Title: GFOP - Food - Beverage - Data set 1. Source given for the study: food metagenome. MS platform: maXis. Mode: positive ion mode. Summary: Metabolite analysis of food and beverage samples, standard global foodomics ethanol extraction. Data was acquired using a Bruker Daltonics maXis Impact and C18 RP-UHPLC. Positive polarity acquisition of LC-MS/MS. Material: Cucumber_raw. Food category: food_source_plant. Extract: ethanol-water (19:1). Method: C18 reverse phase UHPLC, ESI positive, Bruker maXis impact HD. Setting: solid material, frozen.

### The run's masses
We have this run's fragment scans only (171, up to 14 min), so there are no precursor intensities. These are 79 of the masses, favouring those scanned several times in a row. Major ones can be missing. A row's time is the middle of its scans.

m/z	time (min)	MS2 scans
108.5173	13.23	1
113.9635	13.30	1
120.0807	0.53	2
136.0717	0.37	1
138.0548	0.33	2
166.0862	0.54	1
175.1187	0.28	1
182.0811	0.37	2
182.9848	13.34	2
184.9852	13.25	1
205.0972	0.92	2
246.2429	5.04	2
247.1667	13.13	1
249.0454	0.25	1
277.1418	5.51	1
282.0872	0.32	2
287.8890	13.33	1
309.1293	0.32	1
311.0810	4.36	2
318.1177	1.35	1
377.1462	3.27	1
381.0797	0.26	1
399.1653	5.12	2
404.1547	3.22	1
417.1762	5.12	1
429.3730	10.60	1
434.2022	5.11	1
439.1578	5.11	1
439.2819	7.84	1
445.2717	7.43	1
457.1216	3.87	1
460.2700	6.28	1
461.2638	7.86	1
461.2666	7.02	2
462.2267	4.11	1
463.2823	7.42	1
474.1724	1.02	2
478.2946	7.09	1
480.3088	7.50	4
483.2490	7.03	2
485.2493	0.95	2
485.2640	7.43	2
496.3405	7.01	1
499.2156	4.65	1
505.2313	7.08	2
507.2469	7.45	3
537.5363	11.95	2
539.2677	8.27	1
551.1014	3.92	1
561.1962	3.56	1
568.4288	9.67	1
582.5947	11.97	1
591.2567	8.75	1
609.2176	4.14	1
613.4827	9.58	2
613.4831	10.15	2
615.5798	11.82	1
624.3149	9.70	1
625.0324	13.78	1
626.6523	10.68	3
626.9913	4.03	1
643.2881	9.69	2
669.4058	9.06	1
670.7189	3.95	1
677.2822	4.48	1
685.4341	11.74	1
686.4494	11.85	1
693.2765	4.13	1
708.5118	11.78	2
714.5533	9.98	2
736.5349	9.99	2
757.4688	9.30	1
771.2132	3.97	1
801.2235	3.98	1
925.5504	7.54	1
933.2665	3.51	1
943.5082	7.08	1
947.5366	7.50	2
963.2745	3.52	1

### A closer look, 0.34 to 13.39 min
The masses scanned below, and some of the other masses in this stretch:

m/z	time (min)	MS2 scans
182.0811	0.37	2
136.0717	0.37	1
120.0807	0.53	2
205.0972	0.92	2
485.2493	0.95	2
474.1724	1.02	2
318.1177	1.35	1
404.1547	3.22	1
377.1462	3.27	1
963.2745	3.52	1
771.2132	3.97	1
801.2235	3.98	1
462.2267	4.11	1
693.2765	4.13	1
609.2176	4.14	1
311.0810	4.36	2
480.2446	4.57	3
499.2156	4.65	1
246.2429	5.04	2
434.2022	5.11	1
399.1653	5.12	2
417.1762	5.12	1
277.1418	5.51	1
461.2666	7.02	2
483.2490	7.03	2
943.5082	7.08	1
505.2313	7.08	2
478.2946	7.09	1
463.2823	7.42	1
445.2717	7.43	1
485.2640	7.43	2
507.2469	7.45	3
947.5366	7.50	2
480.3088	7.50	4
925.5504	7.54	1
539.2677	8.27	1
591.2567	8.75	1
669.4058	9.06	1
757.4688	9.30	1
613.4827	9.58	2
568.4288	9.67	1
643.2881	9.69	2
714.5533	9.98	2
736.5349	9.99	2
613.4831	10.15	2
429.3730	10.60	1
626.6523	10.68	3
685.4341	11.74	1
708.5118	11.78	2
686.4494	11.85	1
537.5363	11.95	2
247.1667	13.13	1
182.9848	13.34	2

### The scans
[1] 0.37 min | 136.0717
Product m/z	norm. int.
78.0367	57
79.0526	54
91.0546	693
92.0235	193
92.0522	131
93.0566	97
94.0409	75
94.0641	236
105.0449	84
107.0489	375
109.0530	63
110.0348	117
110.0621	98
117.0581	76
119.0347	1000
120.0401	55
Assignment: Low-mass fragments fit 92.0235 C4H2N3+. No confident formula. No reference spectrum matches.

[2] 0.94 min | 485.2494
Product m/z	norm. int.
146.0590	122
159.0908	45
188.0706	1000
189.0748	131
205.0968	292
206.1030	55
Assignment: Candidate ion formulas, none certain: C23H37N2O9+, score 0.19. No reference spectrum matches.

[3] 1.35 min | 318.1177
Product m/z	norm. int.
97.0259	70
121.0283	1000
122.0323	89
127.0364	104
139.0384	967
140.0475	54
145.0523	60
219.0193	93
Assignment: Tentatively Benzoic acid + 1O, O-Hex, O=C(O)c1ccc(OC2OC(CO)C(O)C(O)C2O)cc1 or a related isomer (C13H16O8, [M+NH4]+). Estimated probability 0.61.
Chance of each structure for C13H16O8 [M+NH4]+: Benzoic acid + 1O, O-Hex, O=C(O)c1ccc(OC2OC(CO)C(O)C(O)C2O)cc1 (14%); glucosyl salicylate, O=C(OC1OC(CO)C(O)C(O)C1O)c1ccccc1O (4%); 1-(4-Hydroxybenzoyl)glucose, O=C(OC1OC(CO)C(O)C(O)C1O)c1ccc(O)cc1 (4%); something else (78%)
Peak assignments: 139.0384 = C7H7O3+; 121.0283 = C7H5O2+

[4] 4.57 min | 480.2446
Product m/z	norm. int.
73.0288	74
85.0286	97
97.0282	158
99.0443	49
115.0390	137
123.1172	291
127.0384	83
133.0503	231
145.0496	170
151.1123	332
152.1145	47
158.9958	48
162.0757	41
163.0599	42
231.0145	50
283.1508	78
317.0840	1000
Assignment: Ion C21H38NO11+, likely [M+NH4]+ of C21H34O11; structure open. Estimated probability 0.95.
Peak assignments: 231.0145 = C8H7O8+; 163.0599 = C6H11O5+; 162.0757 = C6H12NO4+; 151.1123 = C10H15O+; 145.0496 = C6H9O4+; 133.0503 = C5H9O4+; 127.0384 = C6H7O3+; 123.1172 = C9H15+; 115.0390 = C5H7O3+; 99.0443 = C5H7O2+; 97.0282 = C5H5O2+; 85.0286 = C4H5O2+; 73.0288 = C3H5O2+

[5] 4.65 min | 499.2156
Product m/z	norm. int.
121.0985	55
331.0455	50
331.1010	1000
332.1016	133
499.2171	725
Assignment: Tentative composition C22H36NaO11+. Estimated probability 0.78.
Chance of each structure for C22H36O11 [M+Na]+: CC(C)=CCCC(C)=CC(=O)OC1OC(COC2OC(C)C(O)C(O)C2O)C(O)C(O)C1O (33%); something else (67%)

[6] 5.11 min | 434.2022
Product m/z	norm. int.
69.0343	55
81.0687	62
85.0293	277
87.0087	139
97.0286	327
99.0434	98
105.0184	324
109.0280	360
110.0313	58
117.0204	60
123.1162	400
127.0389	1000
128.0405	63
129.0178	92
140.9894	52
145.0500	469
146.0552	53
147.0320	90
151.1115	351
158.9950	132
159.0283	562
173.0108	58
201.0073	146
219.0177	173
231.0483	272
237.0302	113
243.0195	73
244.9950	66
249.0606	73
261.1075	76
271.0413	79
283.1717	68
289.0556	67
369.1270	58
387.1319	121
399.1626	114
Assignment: Ion C19H32NO10+, likely [M+NH4]+ of C19H28O10; structure open. Estimated probability 0.96.
Peak assignments: 399.1626 = C19H27O9+; 289.0556 = C11H13O9+; 249.0606 = C9H13O8+; 159.0283 = C6H7O5+; 151.1115 = C10H15O+; 145.0500 = C6H9O4+; 129.0178 = C5H5O4+; 127.0389 = C6H7O3+; 123.1162 = C9H15+; 109.0280 = C6H5O2+; 105.0184 = C3H5O4+; 99.0434 = C5H7O2+; 97.0286 = C5H5O2+; 85.0293 = C4H5O2+; 69.0343 = C4H5O+

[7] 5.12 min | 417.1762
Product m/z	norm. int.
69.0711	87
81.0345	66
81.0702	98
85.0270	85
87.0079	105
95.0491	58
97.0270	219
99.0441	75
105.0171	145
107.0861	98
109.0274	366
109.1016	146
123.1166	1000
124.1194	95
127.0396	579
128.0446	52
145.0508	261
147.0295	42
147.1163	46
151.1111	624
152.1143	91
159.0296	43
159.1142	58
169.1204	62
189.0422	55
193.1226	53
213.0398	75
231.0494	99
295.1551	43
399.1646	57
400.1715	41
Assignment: Appears at about the same time as scan 6, and together they fit one molecule, C19H28O10, as [M+NH4]+ there and [M+H]+ here. So this ion is probably C19H29O10+.
Peak assignments: 399.1646 = C19H27O9+; 295.1551 = C16H23O5+; 231.0494 = C9H11O7+; 213.0398 = C9H9O6+; 193.1226 = C12H17O2+; 159.0296 = C6H7O5+; 151.1111 = C10H15O+; 147.1163 = C11H15+; 147.0295 = C5H7O5+; 127.0396 = C6H7O3+; 123.1166 = C9H15+; 109.1016 = C8H13+; 109.0274 = C6H5O2+; 107.0861 = C8H11+; 99.0441 = C5H7O2+; 95.0491 = C6H7O+; 87.0079 = C3H3O3+; 81.0702 = C6H9+; 81.0345 = C5H5O+

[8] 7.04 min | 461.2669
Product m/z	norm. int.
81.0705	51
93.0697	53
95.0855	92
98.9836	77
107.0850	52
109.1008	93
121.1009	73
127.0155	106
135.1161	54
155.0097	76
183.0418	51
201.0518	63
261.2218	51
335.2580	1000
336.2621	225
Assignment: Ion C23H42O7P+, likely [M+H]+ of C23H41O7P; structure open. Estimated probability 1.00.
Chance of each structure for C23H41O7P [M+H]+: CCC=CCC=CCC=CCCCCCCCC(=O)OCC(O)COP(=O)(O)OCC (44%); CCC=CCC=CCC=CCCCCCCCC(=O)OC(CO)COP(=O)(O)OCC (in silico) (4%); something else (52%)
Peak assignments: 335.2580 = C21H35O3+; 261.2218 = C18H29O+; 201.0518 = C5H14O6P+; 183.0418 = C5H12O5P+; 155.0097 = C3H8O5P+; 135.1161 = C10H15+; 127.0155 = C2H8O4P+; 121.1009 = C9H13+; 109.1008 = C8H13+; 107.0850 = C8H11+; 98.9836 = H4O4P+; 95.0855 = C7H11+; 93.0697 = C7H9+; 81.0705 = C6H9+

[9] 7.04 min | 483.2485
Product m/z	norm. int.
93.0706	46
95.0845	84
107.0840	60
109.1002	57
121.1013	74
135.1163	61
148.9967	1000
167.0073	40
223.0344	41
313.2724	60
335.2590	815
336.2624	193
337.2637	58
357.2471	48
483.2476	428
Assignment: Elutes with scan 8, and together they fit one molecule, C23H41O7P, as [M+H]+ there and [M+Na]+ here. That would make the ion C23H41NaO7P+.
Chance of each structure for C23H41O7P [M+Na]+: CCC=CCC=CCC=CCCCCCCCC(=O)OCC(O)COP(=O)(O)OCC (43%); CCC=CCC=CCC=CCCCCCCCC(=O)OC(CO)COP(=O)(O)OCC (in silico) (3%); something else (54%)
Peak assignments: 483.2476 = C23H41NaO7P+ precursor; 335.2590 = C21H35O3+; 313.2724 = C19H37O3+; 223.0344 = C5H13NaO6P+; 167.0073 = C2H9NaO5P+; 148.9967 = C2H7NaO4P+; 135.1163 = C10H15+; 121.1013 = C9H13+; 109.1002 = C8H13+; 95.0845 = C7H11+; 93.0706 = C7H9+

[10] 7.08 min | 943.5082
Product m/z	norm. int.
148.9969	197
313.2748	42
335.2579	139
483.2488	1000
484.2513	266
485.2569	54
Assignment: Comes out with scan 8, and the two masses fit one molecule, C23H41O7P, as [M+H]+ there and [2M+Na]+ here. That would make the ion C46H82NaO14P2+.
Peak assignments: 335.2579 = C21H35O3+; 313.2748 = C19H37O3+; 148.9969 = C2H7NaO4P+

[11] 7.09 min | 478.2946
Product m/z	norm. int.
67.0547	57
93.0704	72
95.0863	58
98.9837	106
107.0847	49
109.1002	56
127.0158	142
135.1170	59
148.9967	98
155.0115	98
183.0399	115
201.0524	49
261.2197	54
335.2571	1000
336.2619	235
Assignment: Comes out with scan 8, and the two masses fit one molecule, C23H41O7P, as [M+H]+ there and [M+NH4]+ here. Tentatively CCC=CCC=CCC=CCCCCCCCC(=O)OCC(O)COP(=O)(O)OCC or a related isomer (C23H41O7P, [M+NH4]+). Estimated probability 0.57.
Peak assignments: 335.2571 = C21H35O3+; 261.2197 = C18H29O+; 201.0524 = C5H14O6P+; 135.1170 = C10H15+; 127.0158 = C2H8O4P+; 109.1002 = C8H13+; 107.0847 = C8H11+; 98.9837 = H4O4P+; 95.0863 = C7H11+; 93.0704 = C7H9+; 67.0547 = C5H7+

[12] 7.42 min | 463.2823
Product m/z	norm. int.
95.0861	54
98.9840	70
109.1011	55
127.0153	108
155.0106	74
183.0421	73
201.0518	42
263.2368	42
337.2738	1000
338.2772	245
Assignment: Tentatively CCCCCC=CCC=CCCCCCCCC(=O)OCC(O)COP(=O)(O)OCC or a related isomer (C23H43O7P, [M+H]+). Estimated probability 0.53.
Chance of each structure for C23H43O7P [M+H]+: CCCCCC=CCC=CCCCCCCCC(=O)OCC(O)COP(=O)(O)OCC (41%); CCCCCC=CCC=CCCCCCCCC(=O)OC(CO)COP(=O)(O)OCC (in silico) (5%); something else (54%)
Peak assignments: 337.2738 = C21H37O3+; 263.2368 = C18H31O+; 201.0518 = C5H14O6P+; 183.0421 = C5H12O5P+; 155.0106 = C3H8O5P+; 127.0153 = C2H8O4P+; 109.1011 = C8H13+; 98.9840 = H4O4P+; 95.0861 = C7H11+

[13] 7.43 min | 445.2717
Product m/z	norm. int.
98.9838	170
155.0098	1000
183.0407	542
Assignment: Appears at about the same time as scan 12, and the two masses fit one molecule, C23H43O7P, as [M+H]+ there and [M+H-H2O]+ here. That would make the ion C23H42O6P+.
Peak assignments: 183.0407 = C5H12O5P+; 155.0098 = C3H8O5P+; 98.9838 = H4O4P+

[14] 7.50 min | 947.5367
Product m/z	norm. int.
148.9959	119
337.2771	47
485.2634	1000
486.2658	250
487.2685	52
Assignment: Comes out with scan 12, and together they fit one molecule, C23H43O7P, as [M+H]+ there and [2M+Na]+ here. So this ion is probably C46H86NaO14P2+.

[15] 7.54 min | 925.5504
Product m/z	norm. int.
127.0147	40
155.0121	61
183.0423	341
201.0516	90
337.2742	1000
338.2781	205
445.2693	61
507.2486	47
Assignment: Tentative composition C46H87O14P2+. This ion alone may not settle the call. Estimated probability 0.52.
Peak assignments: 445.2693 = C23H42O6P+; 337.2742 = C21H37O3+; 201.0516 = C5H14O6P+; 183.0423 = C5H12O5P+; 127.0147 = C2H8O4P+

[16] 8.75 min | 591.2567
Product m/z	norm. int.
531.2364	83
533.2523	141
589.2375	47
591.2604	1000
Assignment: The ion is C32H40NaO9+. Estimated probability 0.94.

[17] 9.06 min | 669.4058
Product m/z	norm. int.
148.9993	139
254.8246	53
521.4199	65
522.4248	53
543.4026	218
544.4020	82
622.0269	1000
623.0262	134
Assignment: Tentative composition C34H63NaO9P+. This ion alone may not settle the call. Much of the strong signal is not assigned to this ion.

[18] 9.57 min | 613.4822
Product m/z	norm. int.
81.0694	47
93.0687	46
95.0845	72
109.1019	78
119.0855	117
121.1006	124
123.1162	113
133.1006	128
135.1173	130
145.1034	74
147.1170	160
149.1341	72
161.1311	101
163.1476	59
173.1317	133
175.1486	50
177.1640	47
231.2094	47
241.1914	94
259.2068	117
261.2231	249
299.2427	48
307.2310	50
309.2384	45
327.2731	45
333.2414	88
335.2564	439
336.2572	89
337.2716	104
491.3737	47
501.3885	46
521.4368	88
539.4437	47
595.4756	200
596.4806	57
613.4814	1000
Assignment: Ion C39H65O5+, likely [M+H]+ of C39H64O5; structure open. Estimated probability 0.94.
Peak assignments: 613.4814 = C39H65O5+ precursor; 595.4756 = C39H63O4+; 539.4437 = C36H59O3+; 521.4368 = C36H57O2+; 491.3737 = C30H51O5+; 337.2716 = C21H37O3+; 335.2564 = C21H35O3+; 333.2414 = C21H33O3+; 259.2068 = C18H27O+; 231.2094 = C17H27+; 177.1640 = C13H21+; 175.1486 = C13H19+; 173.1317 = C13H17+; 163.1476 = C12H19+; 147.1170 = C11H15+; 135.1173 = C10H15+; 133.1006 = C10H13+; 123.1162 = C9H15+; 121.1006 = C9H13+; 119.0855 = C9H11+; 109.1019 = C8H13+; 95.0845 = C7H11+; 81.0694 = C6H9+

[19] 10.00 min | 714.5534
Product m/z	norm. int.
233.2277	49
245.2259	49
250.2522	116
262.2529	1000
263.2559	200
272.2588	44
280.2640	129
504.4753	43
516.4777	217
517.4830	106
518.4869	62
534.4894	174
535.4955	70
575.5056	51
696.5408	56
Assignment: Tentatively the lipid HexCer 34:2;O3 (C40H75NO9, [M+H]+). Estimated probability 0.53.
Peak assignments: 696.5408 = C40H74NO8+; 575.5056 = C37H67O4+; 534.4894 = C34H64NO3+; 516.4777 = C34H62NO2+; 504.4753 = C33H62NO2+; 280.2640 = C18H34NO+; 272.2588 = C16H34NO2+; 262.2529 = C18H32N+; 250.2522 = C17H32N+; 245.2259 = C18H29+; 233.2277 = C17H29+

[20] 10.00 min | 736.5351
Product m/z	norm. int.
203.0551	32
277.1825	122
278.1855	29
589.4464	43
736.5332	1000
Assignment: Elutes with scan 19, and the two masses fit one molecule, C40H75NO9, as [M+H]+ there and [M+Na]+ here. Tentatively the lipid HexCer 34:2;O3 (C40H75NO9, [M+Na]+). This ion alone may not settle the call. Estimated probability 0.88.
Peak assignments: 736.5332 = C40H75NNaO9+ precursor; 277.1825 = C20H23N+•; 203.0551 = C8H11O6+

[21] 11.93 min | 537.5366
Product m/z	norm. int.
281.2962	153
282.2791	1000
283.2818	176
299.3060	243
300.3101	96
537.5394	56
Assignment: Tentatively N-[2-(hexadecanoylamino)ethyl]hexadecanamide, CCCCCCCCCCCCCCCC(=O)NCCNC(=O)CCCCCCCCCCCCCCC or a related isomer (C34H68N2O2, [M+H]+). Estimated probability 0.68.
Peak assignments: 537.5394 = C34H69N2O2+ precursor; 299.3060 = C18H39N2O+; 282.2791 = C18H36NO+; 281.2962 = C18H37N2+

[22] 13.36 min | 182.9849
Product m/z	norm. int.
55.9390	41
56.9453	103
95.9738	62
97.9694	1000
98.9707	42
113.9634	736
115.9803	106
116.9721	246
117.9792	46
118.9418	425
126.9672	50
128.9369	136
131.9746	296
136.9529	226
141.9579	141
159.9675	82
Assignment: Reads as inorganic or metal-containing ion. Estimated probability 0.80.

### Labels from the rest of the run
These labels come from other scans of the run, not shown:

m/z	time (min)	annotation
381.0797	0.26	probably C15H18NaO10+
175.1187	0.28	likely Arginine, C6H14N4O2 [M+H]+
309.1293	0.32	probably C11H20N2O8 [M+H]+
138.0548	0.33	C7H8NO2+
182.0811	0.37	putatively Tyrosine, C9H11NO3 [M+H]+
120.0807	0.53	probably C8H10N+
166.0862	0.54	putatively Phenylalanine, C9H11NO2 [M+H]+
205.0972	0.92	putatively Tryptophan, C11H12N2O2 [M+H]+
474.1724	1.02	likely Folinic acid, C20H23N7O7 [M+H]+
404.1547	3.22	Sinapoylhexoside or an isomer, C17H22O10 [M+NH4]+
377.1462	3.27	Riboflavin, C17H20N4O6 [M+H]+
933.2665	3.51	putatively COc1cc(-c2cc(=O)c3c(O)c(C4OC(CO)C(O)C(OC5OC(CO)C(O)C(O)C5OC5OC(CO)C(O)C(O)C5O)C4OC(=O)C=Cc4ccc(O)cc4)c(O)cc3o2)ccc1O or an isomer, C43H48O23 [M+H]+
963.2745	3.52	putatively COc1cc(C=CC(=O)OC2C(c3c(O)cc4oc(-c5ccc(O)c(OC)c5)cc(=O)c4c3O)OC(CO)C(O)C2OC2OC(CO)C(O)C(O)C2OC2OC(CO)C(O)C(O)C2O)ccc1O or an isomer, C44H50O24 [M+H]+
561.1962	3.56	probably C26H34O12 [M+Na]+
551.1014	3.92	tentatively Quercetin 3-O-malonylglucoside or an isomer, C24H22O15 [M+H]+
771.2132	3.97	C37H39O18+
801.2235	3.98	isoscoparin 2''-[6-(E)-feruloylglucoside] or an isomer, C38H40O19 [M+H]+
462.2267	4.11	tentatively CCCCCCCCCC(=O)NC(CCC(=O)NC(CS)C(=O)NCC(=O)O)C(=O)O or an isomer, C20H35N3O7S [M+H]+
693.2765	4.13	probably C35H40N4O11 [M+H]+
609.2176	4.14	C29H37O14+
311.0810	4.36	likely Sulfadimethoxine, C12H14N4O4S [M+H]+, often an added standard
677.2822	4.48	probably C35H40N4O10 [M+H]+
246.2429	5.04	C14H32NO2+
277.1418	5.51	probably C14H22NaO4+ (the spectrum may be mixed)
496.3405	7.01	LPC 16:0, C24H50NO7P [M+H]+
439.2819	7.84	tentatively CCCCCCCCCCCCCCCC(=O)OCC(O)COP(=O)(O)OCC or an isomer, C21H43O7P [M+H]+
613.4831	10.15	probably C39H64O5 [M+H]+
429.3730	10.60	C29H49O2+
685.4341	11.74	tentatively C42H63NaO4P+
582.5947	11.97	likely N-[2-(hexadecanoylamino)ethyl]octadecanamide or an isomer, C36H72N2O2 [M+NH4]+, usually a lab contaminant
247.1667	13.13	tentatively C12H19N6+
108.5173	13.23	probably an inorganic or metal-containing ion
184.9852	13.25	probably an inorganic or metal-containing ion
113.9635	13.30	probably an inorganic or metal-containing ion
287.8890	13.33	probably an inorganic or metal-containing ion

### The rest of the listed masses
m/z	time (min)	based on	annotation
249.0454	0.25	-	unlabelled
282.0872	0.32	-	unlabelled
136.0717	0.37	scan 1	unlabelled
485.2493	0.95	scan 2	unlabelled
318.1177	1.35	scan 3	tentatively Benzoic acid + 1O, O-Hex or an isomer, C13H16O8 [M+NH4]+
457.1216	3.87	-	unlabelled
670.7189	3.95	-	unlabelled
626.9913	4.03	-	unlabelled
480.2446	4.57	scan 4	probably C21H34O11 [M+NH4]+
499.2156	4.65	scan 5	tentatively C22H36NaO11+
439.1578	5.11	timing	probably [M+Na]+ of the molecule that gives 417.1762 (C19H28O10)
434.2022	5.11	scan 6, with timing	probably [M+NH4]+ of the molecule that gives 417.1762 (C19H28O10)
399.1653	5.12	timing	probably [M+H-H2O]+ of the molecule that gives 417.1762 (C19H28O10)
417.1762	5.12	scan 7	probably C19H28O10 [M+H]+
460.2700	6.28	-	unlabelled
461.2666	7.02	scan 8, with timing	probably [M+H]+ of the molecule that gives 478.2946 (tentatively CCC=CCC=CCC=CCCCCCCCC(=O)OCC(O)COP(=O)(O)OCC or an isomer)
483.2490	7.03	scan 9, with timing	probably [M+Na]+ of the molecule that gives 478.2946 (tentatively CCC=CCC=CCC=CCCCCCCCC(=O)OCC(O)COP(=O)(O)OCC or an isomer)
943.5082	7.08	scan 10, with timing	probably [2M+Na]+ of the molecule that gives 478.2946 (tentatively CCC=CCC=CCC=CCCCCCCCC(=O)OCC(O)COP(=O)(O)OCC or an isomer)
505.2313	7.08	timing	probably [M+2Na-H]+ of the molecule that gives 478.2946 (tentatively CCC=CCC=CCC=CCCCCCCCC(=O)OCC(O)COP(=O)(O)OCC or an isomer)
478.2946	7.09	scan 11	tentatively CCC=CCC=CCC=CCCCCCCCC(=O)OCC(O)COP(=O)(O)OCC or an isomer, C23H41O7P [M+NH4]+
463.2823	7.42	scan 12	tentatively CCCCCC=CCC=CCCCCCCCC(=O)OCC(O)COP(=O)(O)OCC or an isomer, C23H43O7P [M+H]+
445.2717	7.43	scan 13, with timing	probably [M+H-H2O]+ of the molecule that gives 463.2823 (tentatively CCCCCC=CCC=CCCCCCCCC(=O)OCC(O)COP(=O)(O)OCC or an isomer)
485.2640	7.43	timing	probably [M+Na]+ of the molecule that gives 463.2823 (tentatively CCCCCC=CCC=CCCCCCCCC(=O)OCC(O)COP(=O)(O)OCC or an isomer)
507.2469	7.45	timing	probably [M+2Na-H]+ of the molecule that gives 463.2823 (tentatively CCCCCC=CCC=CCCCCCCCC(=O)OCC(O)COP(=O)(O)OCC or an isomer)
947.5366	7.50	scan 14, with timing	probably [2M+Na]+ of the molecule that gives 463.2823 (tentatively CCCCCC=CCC=CCCCCCCCC(=O)OCC(O)COP(=O)(O)OCC or an isomer)
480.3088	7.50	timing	probably [M+NH4]+ of the molecule that gives 463.2823 (tentatively CCCCCC=CCC=CCCCCCCCC(=O)OCC(O)COP(=O)(O)OCC or an isomer)
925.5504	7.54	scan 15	tentatively C46H87O14P2+
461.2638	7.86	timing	probably [M+Na]+ of the molecule that gives 439.2819 (tentatively CCCCCCCCCCCCCCCC(=O)OCC(O)COP(=O)(O)OCC or an isomer)
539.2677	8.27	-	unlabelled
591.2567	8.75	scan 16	C32H40NaO9+
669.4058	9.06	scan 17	tentatively C34H63NaO9P+ (the spectrum may be mixed)
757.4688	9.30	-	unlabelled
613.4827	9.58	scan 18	probably C39H64O5 [M+H]+
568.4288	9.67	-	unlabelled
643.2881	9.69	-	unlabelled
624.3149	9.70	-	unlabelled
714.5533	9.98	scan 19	tentatively HexCer 34:2;O3, C40H75NO9 [M+H]+
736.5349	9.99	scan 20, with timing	probably [M+Na]+ of the molecule that gives 714.5533 (tentatively HexCer 34:2;O3)
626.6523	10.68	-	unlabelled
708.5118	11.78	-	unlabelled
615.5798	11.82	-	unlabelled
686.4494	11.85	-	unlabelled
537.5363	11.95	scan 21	tentatively N-[2-(hexadecanoylamino)ethyl]hexadecanamide or an isomer, C34H68N2O2 [M+H]+, usually a lab contaminant
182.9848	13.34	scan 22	probably an inorganic or metal-containing ion
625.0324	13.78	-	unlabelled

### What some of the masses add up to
- At 5.12 min, 4 masses probably come from one molecule, C19H28O10: 417.1762 [M+H]+, 439.1578 [M+Na]+, 434.2022 [M+NH4]+ and 399.1653 [M+H-H2O]+.
- At 7.09 min, 5 masses probably come from one molecule, tentatively CCC=CCC=CCC=CCCCCCCCC(=O)OCC(O)COP(=O)(O)OCC or an isomer (C23H41O7P): 478.2946 [M+NH4]+, 461.2666 [M+H]+, 483.2490 [M+Na]+, 505.2313 [M+2Na-H]+ and 943.5082 [2M+Na]+.
- At 7.42 min, 6 masses probably come from one molecule, tentatively CCCCCC=CCC=CCCCCCCCC(=O)OCC(O)COP(=O)(O)OCC or an isomer (C23H43O7P): 463.2823 [M+H]+, 485.2640 [M+Na]+, 480.3088 [M+NH4]+, 445.2717 [M+H-H2O]+, 507.2469 [M+2Na-H]+ and 947.5366 [2M+Na]+.
- At 7.84 min, 2 masses probably come from one molecule, tentatively CCCCCCCCCCCCCCCC(=O)OCC(O)COP(=O)(O)OCC or an isomer (C21H43O7P): 439.2819 [M+H]+ and 461.2638 [M+Na]+.
- At 9.98 min, 2 masses probably come from one molecule, tentatively HexCer 34:2;O3 (C40H75NO9): 714.5533 [M+H]+ and 736.5349 [M+Na]+.